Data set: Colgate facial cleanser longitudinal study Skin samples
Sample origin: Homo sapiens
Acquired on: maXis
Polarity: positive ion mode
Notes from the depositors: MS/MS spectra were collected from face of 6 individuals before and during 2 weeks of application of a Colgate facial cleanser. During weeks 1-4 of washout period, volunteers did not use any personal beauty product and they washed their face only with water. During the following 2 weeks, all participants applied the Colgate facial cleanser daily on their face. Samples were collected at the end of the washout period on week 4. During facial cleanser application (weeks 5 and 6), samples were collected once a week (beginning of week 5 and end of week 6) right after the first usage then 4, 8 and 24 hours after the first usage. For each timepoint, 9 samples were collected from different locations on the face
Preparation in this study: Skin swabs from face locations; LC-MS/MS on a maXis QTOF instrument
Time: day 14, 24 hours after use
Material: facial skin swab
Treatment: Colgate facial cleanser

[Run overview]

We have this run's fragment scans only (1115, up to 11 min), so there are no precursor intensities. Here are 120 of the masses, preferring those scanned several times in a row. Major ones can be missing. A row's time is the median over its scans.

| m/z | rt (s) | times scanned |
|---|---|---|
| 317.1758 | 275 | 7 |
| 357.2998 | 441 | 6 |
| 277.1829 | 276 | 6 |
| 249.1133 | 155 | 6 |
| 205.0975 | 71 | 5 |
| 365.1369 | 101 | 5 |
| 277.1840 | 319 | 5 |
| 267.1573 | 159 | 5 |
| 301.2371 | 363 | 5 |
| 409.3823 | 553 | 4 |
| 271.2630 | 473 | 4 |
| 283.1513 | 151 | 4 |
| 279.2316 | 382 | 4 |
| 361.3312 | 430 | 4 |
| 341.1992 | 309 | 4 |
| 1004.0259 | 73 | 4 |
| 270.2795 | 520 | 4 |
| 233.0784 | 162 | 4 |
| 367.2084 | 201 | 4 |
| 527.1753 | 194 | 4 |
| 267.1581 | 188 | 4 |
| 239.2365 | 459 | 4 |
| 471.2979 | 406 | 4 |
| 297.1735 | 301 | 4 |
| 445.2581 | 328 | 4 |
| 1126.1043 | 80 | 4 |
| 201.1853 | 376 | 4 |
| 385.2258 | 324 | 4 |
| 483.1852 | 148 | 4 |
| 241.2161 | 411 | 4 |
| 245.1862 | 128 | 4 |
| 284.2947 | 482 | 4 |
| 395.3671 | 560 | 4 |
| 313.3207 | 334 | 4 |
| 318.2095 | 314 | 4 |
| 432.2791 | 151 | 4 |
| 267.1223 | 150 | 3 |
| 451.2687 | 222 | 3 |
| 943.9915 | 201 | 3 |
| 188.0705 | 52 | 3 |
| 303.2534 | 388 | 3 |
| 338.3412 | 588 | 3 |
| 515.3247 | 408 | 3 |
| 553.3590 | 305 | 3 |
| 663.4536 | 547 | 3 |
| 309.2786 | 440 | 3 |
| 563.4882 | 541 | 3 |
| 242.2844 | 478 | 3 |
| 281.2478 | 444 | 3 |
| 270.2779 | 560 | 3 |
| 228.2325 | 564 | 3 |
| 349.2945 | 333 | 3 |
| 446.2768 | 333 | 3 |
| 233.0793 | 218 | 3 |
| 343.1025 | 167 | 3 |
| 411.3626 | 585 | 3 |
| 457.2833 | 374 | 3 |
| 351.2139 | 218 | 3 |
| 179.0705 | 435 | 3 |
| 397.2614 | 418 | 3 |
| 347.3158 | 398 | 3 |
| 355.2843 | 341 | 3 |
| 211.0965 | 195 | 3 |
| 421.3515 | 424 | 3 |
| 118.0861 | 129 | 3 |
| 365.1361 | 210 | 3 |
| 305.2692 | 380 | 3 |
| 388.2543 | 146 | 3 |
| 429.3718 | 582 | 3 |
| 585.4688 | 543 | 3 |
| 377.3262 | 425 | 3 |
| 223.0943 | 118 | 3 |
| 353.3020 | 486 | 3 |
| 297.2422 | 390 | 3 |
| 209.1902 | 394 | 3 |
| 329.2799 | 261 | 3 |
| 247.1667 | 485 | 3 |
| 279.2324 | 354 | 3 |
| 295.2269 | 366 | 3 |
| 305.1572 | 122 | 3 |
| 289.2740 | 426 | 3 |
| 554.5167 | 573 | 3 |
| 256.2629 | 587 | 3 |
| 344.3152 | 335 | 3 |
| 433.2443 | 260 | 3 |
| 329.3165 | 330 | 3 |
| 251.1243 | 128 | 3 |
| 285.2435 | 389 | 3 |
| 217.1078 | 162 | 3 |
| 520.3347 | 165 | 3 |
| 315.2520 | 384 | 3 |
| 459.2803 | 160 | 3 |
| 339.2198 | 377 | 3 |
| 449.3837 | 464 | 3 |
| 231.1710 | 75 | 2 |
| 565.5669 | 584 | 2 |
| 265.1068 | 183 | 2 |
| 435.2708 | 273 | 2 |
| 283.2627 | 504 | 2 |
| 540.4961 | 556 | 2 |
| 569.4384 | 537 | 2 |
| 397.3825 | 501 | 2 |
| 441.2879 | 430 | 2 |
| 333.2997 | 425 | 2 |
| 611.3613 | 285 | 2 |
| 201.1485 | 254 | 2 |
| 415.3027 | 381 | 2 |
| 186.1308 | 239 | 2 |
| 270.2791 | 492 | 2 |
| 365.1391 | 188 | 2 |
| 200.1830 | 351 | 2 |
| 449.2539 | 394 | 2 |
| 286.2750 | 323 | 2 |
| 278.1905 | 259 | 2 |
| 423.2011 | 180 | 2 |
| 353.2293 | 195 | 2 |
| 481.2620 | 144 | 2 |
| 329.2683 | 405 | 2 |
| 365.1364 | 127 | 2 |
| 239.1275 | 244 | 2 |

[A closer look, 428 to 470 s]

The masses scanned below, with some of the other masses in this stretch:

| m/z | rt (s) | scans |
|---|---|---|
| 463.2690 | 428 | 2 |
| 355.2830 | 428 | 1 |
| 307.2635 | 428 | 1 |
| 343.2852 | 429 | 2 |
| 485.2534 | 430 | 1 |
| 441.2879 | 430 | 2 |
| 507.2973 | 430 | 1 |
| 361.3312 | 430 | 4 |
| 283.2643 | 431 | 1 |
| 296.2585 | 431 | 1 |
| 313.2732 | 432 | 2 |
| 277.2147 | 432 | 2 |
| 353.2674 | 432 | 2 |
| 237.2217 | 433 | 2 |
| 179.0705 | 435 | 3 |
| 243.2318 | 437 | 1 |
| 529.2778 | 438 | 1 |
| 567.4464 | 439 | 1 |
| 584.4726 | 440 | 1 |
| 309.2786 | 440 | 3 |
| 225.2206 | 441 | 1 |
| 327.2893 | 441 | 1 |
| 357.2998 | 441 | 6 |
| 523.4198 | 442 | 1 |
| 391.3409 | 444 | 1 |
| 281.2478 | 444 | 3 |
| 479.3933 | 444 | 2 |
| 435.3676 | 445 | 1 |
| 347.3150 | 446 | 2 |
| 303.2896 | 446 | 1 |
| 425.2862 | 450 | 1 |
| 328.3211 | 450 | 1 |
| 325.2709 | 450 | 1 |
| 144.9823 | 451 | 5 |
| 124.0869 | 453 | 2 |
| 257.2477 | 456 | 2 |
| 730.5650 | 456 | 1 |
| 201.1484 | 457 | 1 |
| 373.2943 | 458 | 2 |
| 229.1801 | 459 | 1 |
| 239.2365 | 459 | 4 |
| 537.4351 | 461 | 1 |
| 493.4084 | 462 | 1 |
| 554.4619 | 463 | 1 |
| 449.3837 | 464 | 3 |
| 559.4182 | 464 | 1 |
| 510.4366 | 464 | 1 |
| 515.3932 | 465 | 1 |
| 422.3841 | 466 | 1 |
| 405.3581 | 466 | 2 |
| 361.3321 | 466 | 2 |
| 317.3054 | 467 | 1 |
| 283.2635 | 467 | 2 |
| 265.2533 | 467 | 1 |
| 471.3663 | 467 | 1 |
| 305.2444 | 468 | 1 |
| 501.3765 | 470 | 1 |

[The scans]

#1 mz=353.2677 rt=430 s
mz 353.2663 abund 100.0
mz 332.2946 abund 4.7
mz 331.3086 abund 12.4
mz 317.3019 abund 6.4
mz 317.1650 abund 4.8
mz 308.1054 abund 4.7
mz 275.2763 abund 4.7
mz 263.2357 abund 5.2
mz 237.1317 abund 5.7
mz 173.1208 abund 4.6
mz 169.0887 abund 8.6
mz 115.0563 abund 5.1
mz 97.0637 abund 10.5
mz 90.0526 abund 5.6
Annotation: Ion formula C19H38NaO4+; adduct and structure open. This ion alone may not settle the call.

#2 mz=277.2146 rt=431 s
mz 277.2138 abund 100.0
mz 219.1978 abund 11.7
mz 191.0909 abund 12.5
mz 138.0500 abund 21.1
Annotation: Ion formula probably C18H29O2+. This scan alone may not settle the call.

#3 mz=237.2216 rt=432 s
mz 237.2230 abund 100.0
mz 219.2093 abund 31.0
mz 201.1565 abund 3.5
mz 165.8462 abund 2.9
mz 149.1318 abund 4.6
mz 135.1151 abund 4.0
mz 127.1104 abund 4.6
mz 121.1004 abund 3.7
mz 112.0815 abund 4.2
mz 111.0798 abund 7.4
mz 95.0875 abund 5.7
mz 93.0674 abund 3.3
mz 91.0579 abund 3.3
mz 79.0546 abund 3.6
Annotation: Ion C16H29O+, likely [M+H]+ of C16H28O; structure open. (p = 0.82).
Annotated peaks: 237.2230 precursor | 219.2093 C16H27+ (loss of H2O) | 149.1318 C11H17+ (loss of C5H12O) | 127.1104 C8H15O+ | 121.1004 C9H13+ | 111.0798 C7H11O+ | 79.0546 C6H7+

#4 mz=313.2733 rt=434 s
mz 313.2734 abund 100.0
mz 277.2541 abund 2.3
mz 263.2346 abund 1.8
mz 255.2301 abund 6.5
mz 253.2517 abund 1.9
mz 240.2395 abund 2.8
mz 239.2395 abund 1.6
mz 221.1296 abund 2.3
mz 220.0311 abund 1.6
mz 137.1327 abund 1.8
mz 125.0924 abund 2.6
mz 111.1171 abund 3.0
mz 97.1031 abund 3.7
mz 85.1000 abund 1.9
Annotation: Ion formula probably C19H37O3+. (p = 0.83).
Annotated peaks: 313.2734 precursor | 277.2541 C19H33O+ (loss of 2 H2O) | 263.2346 C18H31O+ | 255.2301 C16H31O2+ (loss of C3H6O) | 253.2517 C17H33O+ (loss of C2H4O2) | 137.1327 C10H17+ | 111.1171 C8H15+ | 85.1000 C6H13+

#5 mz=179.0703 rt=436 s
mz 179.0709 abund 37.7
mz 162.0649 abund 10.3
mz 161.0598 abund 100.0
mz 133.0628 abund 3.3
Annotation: Tentatively 4-Methoxycinnamic acid, COc1ccc(C=CC(=O)O)cc1 (C10H10O3, [M+H]+). (p = 0.68). Likely class: Cinnamic acids and derivatives.
Ranked candidates for C10H10O3 [M+H]+: 4-Methoxycinnamic acid, COc1ccc(C=CC(=O)O)cc1 (68%) | not listed (32%)
Annotated peaks: 179.0709 precursor | 161.0598 C10H9O2+ (loss of H2O)

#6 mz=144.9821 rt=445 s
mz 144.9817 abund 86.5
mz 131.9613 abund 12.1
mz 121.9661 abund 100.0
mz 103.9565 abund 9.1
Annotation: Likely iron adduct ion: FeC3H7NO2+. (p = 0.95)

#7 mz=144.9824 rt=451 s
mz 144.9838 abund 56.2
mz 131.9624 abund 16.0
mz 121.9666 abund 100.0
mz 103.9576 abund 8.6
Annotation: Likely chromium adduct ion: CrC2H7NO3+. (p = 0.86)

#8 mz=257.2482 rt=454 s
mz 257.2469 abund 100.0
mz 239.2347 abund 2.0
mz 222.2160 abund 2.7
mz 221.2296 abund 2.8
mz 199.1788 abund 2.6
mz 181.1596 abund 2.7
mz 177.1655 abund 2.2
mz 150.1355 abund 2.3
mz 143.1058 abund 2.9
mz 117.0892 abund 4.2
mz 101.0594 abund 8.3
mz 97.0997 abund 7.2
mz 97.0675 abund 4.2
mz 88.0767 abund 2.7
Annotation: Ion C16H33O2+, likely [M+H]+ of C16H32O2; structure open.

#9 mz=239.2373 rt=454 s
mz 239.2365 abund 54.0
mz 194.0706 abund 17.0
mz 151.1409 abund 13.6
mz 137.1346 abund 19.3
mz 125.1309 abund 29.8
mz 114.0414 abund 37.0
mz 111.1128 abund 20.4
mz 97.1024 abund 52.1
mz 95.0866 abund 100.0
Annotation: Ion formula probably C16H31O+. (p = 0.85).
Ranked candidates for C16H30O [M+H]+: 3-(2-ethyl-1,3,3-trimethylcyclohexyl)-2-methyloxolane, CCC1C(C)(C)CCCC1(C)C1CCOC1C (15%) | CC1CCC2C(C)(C)CCCC2(C)C1CCO (9%) | not listed (76%)
Annotated peaks: 239.2365 precursor | 97.1024 C7H13+ | 95.0866 C7H11+

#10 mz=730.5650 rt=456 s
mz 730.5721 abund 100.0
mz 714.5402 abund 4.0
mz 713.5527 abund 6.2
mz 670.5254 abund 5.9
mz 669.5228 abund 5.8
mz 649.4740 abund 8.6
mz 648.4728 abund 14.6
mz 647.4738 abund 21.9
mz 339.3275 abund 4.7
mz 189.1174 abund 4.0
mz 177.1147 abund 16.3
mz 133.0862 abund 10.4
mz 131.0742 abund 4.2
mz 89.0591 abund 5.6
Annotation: Ion formula probably C37H80NO12+. This scan alone may not settle the call.

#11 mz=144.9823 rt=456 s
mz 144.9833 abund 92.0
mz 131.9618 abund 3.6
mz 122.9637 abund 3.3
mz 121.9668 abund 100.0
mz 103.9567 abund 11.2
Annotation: Likely iron adduct ion: FeC3H7NO2+. (p = 0.95)

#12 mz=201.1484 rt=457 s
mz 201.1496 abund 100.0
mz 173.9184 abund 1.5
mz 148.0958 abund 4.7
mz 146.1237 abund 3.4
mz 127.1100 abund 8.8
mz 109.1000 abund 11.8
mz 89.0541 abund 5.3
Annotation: Ion formula probably C11H21O3+.

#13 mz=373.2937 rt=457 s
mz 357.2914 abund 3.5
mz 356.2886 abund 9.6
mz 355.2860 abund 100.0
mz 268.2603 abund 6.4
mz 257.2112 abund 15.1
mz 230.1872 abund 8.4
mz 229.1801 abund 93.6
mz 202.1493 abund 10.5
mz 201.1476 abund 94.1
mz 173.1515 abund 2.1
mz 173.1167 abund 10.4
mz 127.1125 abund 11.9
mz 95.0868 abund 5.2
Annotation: Ion formula probably C21H41O5+.
Annotated peaks: 355.2860 C21H39O4+ (loss of H2O) | 257.2112 C15H29O3+ | 229.1801 C13H25O3+ | 201.1476 C11H21O3+ | 173.1167 C9H17O3+ | 127.1125 C8H15O+

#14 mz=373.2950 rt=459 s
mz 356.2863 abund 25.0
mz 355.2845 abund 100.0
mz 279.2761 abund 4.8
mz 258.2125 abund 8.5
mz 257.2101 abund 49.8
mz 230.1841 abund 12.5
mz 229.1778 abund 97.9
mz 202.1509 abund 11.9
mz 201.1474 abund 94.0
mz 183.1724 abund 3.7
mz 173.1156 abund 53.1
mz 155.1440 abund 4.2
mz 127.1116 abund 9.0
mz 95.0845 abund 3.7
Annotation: Ion formula probably C21H41O5+.
Annotated peaks: 355.2845 C21H39O4+ (loss of H2O) | 257.2101 C15H29O3+ | 229.1778 C13H25O3+ | 201.1474 C11H21O3+ | 173.1156 C9H17O3+ | 155.1440 C10H19O+ | 127.1116 C8H15O+

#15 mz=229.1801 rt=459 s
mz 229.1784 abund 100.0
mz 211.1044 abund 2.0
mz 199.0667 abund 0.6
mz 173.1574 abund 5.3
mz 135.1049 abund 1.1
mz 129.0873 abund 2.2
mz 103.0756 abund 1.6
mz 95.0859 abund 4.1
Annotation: Ion formula probably C13H25O3+.

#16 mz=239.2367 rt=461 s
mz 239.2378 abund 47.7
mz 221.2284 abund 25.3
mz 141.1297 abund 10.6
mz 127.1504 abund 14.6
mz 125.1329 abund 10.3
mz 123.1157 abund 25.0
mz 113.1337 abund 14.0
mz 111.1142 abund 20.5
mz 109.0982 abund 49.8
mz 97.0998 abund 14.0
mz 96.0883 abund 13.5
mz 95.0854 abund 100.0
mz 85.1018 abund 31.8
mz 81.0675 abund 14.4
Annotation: Ion C16H31O+, likely [M+H-H2O]+ of C16H32O2; structure open. (p = 0.73). Likely class: Fatty Acyls. This scan alone may not settle the call.
Ranked candidates for C16H32O2 [M+H-H2O]+: Palmitic acid, CCCCCCCCCCCCCCCC(=O)O (26%) | 2,3-dimethyltetradecanoic acid, CCCCCCCCCCCC(C)C(C)C(=O)O (6%) | 3,5-dimethyl-tetradecanoic acid, CCCCCCCCCC(C)CC(C)CC(=O)O (3%) | not listed (65%)
Annotated peaks: 239.2378 precursor | 125.1329 C9H17+ | 123.1157 C9H15+ | 97.0998 C7H13+ | 95.0854 C7H11+ | 85.1018 C6H13+

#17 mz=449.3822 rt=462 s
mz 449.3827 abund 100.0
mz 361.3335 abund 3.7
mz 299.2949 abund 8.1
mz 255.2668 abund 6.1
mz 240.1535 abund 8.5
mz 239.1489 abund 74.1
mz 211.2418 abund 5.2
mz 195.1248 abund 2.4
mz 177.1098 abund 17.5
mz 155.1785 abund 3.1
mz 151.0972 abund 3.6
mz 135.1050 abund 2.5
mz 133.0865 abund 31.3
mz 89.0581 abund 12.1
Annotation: Tentatively CCCCCCCCCCCCCCCOCCOCCOCCOCCOCCO or a related isomer (C25H52O6, [M+H]+). (p = 0.56). Likely class: Organooxygen compounds.
Annotated peaks: 449.3827 precursor | 361.3335 C21H45O4+ (loss of C4H8O2) | 299.2949 C19H39O2+ | 255.2668 C17H35O+ | 239.1489 C10H23O6+ | 211.2418 C15H31+ | 155.1785 C11H23+ | 151.0972 C6H15O4+

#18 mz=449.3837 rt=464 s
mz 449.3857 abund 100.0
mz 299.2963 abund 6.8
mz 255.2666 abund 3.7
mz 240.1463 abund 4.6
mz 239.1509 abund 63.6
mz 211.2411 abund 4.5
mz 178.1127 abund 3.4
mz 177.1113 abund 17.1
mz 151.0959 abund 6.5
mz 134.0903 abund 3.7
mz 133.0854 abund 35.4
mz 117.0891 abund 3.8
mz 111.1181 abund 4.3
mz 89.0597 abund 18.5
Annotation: Ion formula C25H53O6+; adduct and structure open. (p = 0.99). Likely class: Organooxygen compounds.
Annotated peaks: 449.3857 precursor | 299.2963 C19H39O2+ | 255.2666 C17H35O+ | 211.2411 C15H31+ | 151.0959 C6H15O4+

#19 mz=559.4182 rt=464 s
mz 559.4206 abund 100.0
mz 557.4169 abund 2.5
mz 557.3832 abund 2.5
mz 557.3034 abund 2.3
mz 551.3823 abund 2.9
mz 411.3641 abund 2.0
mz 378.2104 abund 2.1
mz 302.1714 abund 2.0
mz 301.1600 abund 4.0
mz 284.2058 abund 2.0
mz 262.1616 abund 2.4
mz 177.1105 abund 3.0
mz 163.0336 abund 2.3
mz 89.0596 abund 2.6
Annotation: Ion formula C29H60NaO8+; adduct and structure open. This ion alone may not settle the call.

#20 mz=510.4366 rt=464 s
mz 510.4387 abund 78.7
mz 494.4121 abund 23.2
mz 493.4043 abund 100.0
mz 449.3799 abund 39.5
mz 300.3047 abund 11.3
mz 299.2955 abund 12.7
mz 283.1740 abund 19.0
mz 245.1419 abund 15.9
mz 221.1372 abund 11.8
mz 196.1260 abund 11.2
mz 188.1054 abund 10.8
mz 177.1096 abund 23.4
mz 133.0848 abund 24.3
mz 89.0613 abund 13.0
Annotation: Ion formula C27H60NO7+; adduct and structure open. This ion alone may not settle the call.

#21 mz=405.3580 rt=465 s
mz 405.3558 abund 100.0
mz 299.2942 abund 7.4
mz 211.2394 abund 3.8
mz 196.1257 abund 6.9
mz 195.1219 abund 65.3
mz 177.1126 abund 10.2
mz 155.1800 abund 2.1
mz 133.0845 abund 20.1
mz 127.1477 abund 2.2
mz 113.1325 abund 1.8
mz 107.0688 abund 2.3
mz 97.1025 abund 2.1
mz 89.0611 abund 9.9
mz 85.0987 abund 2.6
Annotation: Tentatively 2-[2-[2-(2-pentadecoxyethoxy)ethoxy]ethoxy]ethanol, CCCCCCCCCCCCCCCOCCOCCOCCOCCO or a related isomer (C23H48O5, [M+H]+). (p = 0.65). Likely class: Organooxygen compounds.
Annotated peaks: 405.3558 precursor | 299.2942 C19H39O2+ | 195.1219 C8H19O5+

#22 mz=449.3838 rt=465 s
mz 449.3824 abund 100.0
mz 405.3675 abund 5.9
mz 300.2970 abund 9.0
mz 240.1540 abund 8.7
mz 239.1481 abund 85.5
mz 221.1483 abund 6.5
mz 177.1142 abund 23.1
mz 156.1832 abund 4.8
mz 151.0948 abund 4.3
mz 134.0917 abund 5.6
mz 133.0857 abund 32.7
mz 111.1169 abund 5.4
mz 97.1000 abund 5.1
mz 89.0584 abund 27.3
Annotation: Ion C25H53O6+, likely [M+H]+ of C25H52O6; structure open. This scan alone may not settle the call. (p = 0.77).
Ranked candidates for C25H52O6 [M+H]+: CCCCCCCCCCCCCCCOCCOCCOCCOCCOCCO (31%) | CCCCCCCCOCCOCCOCCOCCOCCOCCCCCCC (9%) | CCCCCCCCCCOCCOCCOCCOCCOCCOCCCCC (6%) | CCCCCCCCCCOCCOCCOCCOCCOCCOCC(C)CC (4%) | not listed (50%)
Annotated peaks: 449.3824 precursor | 239.1481 C10H23O6+ | 111.1169 C8H15+ | 97.1000 C7H13+

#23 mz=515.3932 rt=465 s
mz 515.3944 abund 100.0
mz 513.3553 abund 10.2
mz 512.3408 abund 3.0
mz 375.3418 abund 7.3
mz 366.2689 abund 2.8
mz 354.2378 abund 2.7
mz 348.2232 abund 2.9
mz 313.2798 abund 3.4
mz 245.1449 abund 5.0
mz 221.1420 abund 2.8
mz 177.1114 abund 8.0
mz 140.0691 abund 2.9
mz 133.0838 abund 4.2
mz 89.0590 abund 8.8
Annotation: Ion formula probably C27H56NaO7+. This ion alone may not settle the call.

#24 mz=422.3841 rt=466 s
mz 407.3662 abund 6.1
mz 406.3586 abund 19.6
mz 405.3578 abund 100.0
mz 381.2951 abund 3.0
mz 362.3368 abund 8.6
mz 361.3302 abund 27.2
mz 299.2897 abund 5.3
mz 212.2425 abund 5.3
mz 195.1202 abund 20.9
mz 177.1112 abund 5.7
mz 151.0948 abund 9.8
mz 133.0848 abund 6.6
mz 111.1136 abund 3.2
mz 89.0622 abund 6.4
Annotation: Appears at about the same time as scan 21, and the two masses fit one molecule, C23H48O5, as [M+H]+ there and [M+NH4]+ here. So this ion is probably C23H52NO5+.
Ranked candidates for C23H48O5 [M+NH4]+: 2-[2-[2-(2-pentadecoxyethoxy)ethoxy]ethoxy]ethanol, CCCCCCCCCCCCCCCOCCOCCOCCOCCO (24%) | not listed (76%)
Annotated peaks: 405.3578 C23H49O5+ (loss of NH3) | 361.3302 C21H45O4+ (loss of C2H7NO)

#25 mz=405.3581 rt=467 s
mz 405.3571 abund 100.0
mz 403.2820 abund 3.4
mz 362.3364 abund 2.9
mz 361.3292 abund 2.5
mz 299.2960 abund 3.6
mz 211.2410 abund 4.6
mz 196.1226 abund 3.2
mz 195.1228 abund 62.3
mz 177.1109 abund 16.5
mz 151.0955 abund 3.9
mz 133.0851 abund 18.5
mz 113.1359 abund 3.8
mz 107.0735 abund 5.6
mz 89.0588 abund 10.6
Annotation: Tentatively 2-[2-[2-(2-pentadecoxyethoxy)ethoxy]ethoxy]ethanol, CCCCCCCCCCCCCCCOCCOCCOCCOCCO or a related isomer (C23H48O5, [M+H]+). (p = 0.64). Likely class: Organooxygen compounds.
Annotated peaks: 405.3571 precursor | 361.3292 C21H45O4+ (loss of C2H4O) | 299.2960 C19H39O2+ | 211.2410 C15H31+ | 195.1228 C8H19O5+ | 151.0955 C6H15O4+

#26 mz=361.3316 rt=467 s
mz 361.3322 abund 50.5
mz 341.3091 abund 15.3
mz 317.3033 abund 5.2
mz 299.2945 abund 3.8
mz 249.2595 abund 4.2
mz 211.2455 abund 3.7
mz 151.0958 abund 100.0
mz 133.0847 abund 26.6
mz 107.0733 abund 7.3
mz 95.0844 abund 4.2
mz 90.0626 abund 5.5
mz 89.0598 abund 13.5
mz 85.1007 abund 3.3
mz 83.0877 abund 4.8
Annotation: Ion C21H45O4+, likely [M+H]+ of C21H44O4; structure open. This scan alone may not settle the call. (p = 0.85).
Ranked candidates for C21H44O4 [M+H]+: 2-[2-(2-pentadecoxyethoxy)ethoxy]ethanol, CCCCCCCCCCCCCCCOCCOCCOCCO (36%) | 2-[2-[2-(2-methyltetradecan-3-yloxy)ethoxy]ethoxy]ethanol, CCCCCCCCCCCC(OCCOCCOCCO)C(C)C (4%) | 1-[2-[2-(2-heptoxyethoxy)ethoxy]ethoxy]octane, CCCCCCCCOCCOCCOCCOCCCCCCC (3%) | 1-[2-[2-(2-pentoxyethoxy)ethoxy]ethoxy]decane, CCCCCCCCCCOCCOCCOCCOCCCCC (3%) | not listed (54%)
Annotated peaks: 361.3322 precursor | 317.3033 C19H41O3+ (loss of C2H4O) | 151.0958 C6H15O4+ | 95.0844 C7H11+

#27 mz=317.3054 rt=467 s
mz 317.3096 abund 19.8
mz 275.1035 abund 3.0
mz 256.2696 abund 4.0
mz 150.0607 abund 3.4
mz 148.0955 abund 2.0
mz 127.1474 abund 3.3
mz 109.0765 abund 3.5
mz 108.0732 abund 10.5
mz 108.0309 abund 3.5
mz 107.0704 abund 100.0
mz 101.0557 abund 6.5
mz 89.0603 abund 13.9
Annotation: Ion formula probably C19H41O3+. This scan alone may not settle the call. (p = 0.71).
Ranked candidates for C19H40O3 [M+H]+: 2-methoxy-3-pentadecoxypropan-1-ol, CCCCCCCCCCCCCCCOCC(CO)OC (9%) | 2-(2-pentadecoxyethoxy)ethanol, CCCCCCCCCCCCCCCOCCOCCO (5%) | not listed (86%)
Annotated peaks: 107.0704 C4H11O3+

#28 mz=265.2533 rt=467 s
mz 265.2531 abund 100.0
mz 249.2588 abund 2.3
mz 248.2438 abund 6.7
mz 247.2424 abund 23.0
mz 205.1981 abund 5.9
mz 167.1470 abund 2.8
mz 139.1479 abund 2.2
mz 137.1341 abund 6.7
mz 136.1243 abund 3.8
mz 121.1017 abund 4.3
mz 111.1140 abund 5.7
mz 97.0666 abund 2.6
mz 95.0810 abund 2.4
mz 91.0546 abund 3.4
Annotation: Ion formula C18H33O+; adduct and structure open.

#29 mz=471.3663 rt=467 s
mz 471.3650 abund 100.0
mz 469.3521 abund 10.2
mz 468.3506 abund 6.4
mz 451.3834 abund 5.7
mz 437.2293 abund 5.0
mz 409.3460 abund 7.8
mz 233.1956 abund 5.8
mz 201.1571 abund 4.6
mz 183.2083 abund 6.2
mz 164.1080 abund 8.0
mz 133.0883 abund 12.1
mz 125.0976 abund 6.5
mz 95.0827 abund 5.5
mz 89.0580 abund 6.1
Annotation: Appears at about the same time as scan 17, and the two masses fit one molecule, C25H52O6, as [M+H]+ there and [M+Na]+ here. Going by this scan only: Ion formula probably C27H51O6+. This scan alone may not settle the call.

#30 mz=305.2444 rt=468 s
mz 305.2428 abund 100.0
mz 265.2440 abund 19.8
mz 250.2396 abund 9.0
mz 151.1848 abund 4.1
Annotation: Ion formula C18H34NaO2+; adduct and structure open. This ion alone may not settle the call.

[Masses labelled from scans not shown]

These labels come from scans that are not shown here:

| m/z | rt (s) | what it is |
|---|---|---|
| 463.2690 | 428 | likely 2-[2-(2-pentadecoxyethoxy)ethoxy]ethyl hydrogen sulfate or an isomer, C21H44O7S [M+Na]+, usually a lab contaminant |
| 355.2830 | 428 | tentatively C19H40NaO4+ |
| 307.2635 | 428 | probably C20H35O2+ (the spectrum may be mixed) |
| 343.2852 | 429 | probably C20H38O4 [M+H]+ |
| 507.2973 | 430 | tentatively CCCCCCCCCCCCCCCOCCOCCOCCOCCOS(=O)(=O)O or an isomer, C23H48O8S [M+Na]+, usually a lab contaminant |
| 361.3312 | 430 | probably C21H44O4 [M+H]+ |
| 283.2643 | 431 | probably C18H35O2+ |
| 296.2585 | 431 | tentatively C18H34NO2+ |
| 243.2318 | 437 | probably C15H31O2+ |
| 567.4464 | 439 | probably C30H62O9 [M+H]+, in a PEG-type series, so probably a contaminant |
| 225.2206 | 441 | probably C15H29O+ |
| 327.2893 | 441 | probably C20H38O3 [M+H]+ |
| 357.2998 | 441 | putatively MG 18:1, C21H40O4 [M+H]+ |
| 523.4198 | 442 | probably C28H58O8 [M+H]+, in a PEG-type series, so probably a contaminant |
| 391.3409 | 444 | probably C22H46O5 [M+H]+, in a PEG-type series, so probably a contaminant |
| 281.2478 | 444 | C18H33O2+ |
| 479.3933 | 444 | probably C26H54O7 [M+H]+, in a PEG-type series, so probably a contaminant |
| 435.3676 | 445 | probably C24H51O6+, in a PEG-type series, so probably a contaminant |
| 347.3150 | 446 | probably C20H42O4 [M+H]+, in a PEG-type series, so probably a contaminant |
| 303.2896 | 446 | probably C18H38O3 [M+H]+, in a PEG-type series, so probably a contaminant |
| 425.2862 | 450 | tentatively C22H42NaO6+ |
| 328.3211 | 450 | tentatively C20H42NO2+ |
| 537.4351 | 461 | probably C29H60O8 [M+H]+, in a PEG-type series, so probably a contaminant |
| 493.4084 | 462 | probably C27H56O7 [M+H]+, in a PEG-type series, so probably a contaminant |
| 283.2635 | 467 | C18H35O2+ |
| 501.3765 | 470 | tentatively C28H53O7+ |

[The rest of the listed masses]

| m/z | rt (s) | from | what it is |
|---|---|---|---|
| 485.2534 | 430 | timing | probably [M+2Na-H]+ of the molecule that gives 463.2690 (C21H44O7S), usually a lab contaminant |
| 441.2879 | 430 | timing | probably [M+H]+ of the molecule that gives 463.2690 (C21H44O7S), usually a lab contaminant |
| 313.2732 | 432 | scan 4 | tentatively C19H37O3+ |
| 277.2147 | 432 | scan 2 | tentatively C18H29O2+ |
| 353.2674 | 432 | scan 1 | probably C19H38NaO4+ |
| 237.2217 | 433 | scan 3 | probably C16H28O [M+H]+ |
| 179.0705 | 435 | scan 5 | tentatively 4-Methoxycinnamic acid, C10H10O3 [M+H]+ |
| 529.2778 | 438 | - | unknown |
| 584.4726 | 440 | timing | probably [M+NH4]+ of the molecule that gives 567.4464 (C30H62O9), in a PEG-type series, so probably a contaminant |
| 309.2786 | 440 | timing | probably [M+H-H2O]+ of the molecule that gives 327.2893 (C20H38O3) |
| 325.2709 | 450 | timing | probably [M+Na]+ of the molecule that gives 303.2896 (C18H38O3), in a PEG-type series, so probably a contaminant |
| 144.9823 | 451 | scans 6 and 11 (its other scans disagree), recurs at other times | probably an iron adduct ion (perhaps background, or a peak's tail) |
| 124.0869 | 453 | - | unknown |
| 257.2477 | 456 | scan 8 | probably C16H32O2 [M+H]+ |
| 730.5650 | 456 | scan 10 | tentatively C37H80NO12+ |
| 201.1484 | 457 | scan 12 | tentatively C11H21O3+ |
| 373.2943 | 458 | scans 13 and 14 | tentatively C21H41O5+ |
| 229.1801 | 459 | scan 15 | tentatively C13H25O3+ |
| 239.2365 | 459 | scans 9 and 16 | probably C16H32O2 [M+H-H2O]+ |
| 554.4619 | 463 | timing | probably [M+NH4]+ of the molecule that gives 537.4351 (C29H60O8), in a PEG-type series, so probably a contaminant |
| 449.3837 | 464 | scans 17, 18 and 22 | tentatively CCCCCCCCCCCCCCCOCCOCCOCCOCCOCCO or an isomer, C25H52O6 [M+H]+, usually a lab contaminant |
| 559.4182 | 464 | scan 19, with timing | probably [M+Na]+ of the molecule that gives 537.4351 (C29H60O8), in a PEG-type series, so probably a contaminant |
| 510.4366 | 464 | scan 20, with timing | probably [M+NH4]+ of the molecule that gives 493.4084 (C27H56O7), in a PEG-type series, so probably a contaminant |
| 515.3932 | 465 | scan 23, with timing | probably [M+Na]+ of the molecule that gives 493.4084 (C27H56O7), in a PEG-type series, so probably a contaminant |
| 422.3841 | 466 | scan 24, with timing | probably [M+NH4]+ of the molecule that gives 405.3581 (C23H48O5), usually a lab contaminant |
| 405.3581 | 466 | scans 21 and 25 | tentatively 2-[2-[2-(2-pentadecoxyethoxy)ethoxy]ethoxy]ethanol or an isomer, C23H48O5 [M+H]+, usually a lab contaminant |
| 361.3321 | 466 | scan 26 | probably C21H44O4 [M+H]+, in a PEG-type series, so probably a contaminant |
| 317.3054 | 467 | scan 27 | tentatively C19H41O3+, in a PEG-type series, so probably a contaminant |
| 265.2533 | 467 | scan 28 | probably C18H33O+ |
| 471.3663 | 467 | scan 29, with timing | tentatively C27H51O6+, though it may just be [M+Na]+ of the molecule that gives 449.3837 (tentatively CCCCCCCCCCCCCCCOCCOCCOCCOCCOCCO or an isomer), usually a lab contaminant |
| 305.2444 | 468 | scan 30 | probably C18H34NaO2+ |

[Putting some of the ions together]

- At 428 s, 3 masses probably come from one molecule, likely 2-[2-(2-pentadecoxyethoxy)ethoxy]ethyl hydrogen sulfate or an isomer (C21H44O7S), usually a lab contaminant: 463.2690 [M+Na]+, 441.2879 [M+H]+ and 485.2534 [M+2Na-H]+.
- At 439 s, 2 masses probably come from one molecule, C30H62O9, in a PEG-type series, so probably a contaminant: 567.4464 [M+H]+ and 584.4726 [M+NH4]+.
- At 441 s, 2 masses probably come from one molecule, C20H38O3: 327.2893 [M+H]+ and 309.2786 [M+H-H2O]+.
- At 446 s, 2 masses probably come from one molecule, C18H38O3, in a PEG-type series, so probably a contaminant: 303.2896 [M+H]+ and 325.2709 [M+Na]+.
- At 461 s, 3 masses probably come from one molecule, C29H60O8, in a PEG-type series, so probably a contaminant: 537.4351 [M+H]+, 559.4182 [M+Na]+ and 554.4619 [M+NH4]+.
- At 462 s, 3 masses probably come from one molecule, C27H56O7, in a PEG-type series, so probably a contaminant: 493.4084 [M+H]+, 515.3932 [M+Na]+ and 510.4366 [M+NH4]+.
- At 466 s, 2 masses probably come from one molecule, tentatively 2-[2-[2-(2-pentadecoxyethoxy)ethoxy]ethoxy]ethanol or an isomer (C23H48O5), usually a lab contaminant: 405.3581 [M+H]+ and 422.3841 [M+NH4]+.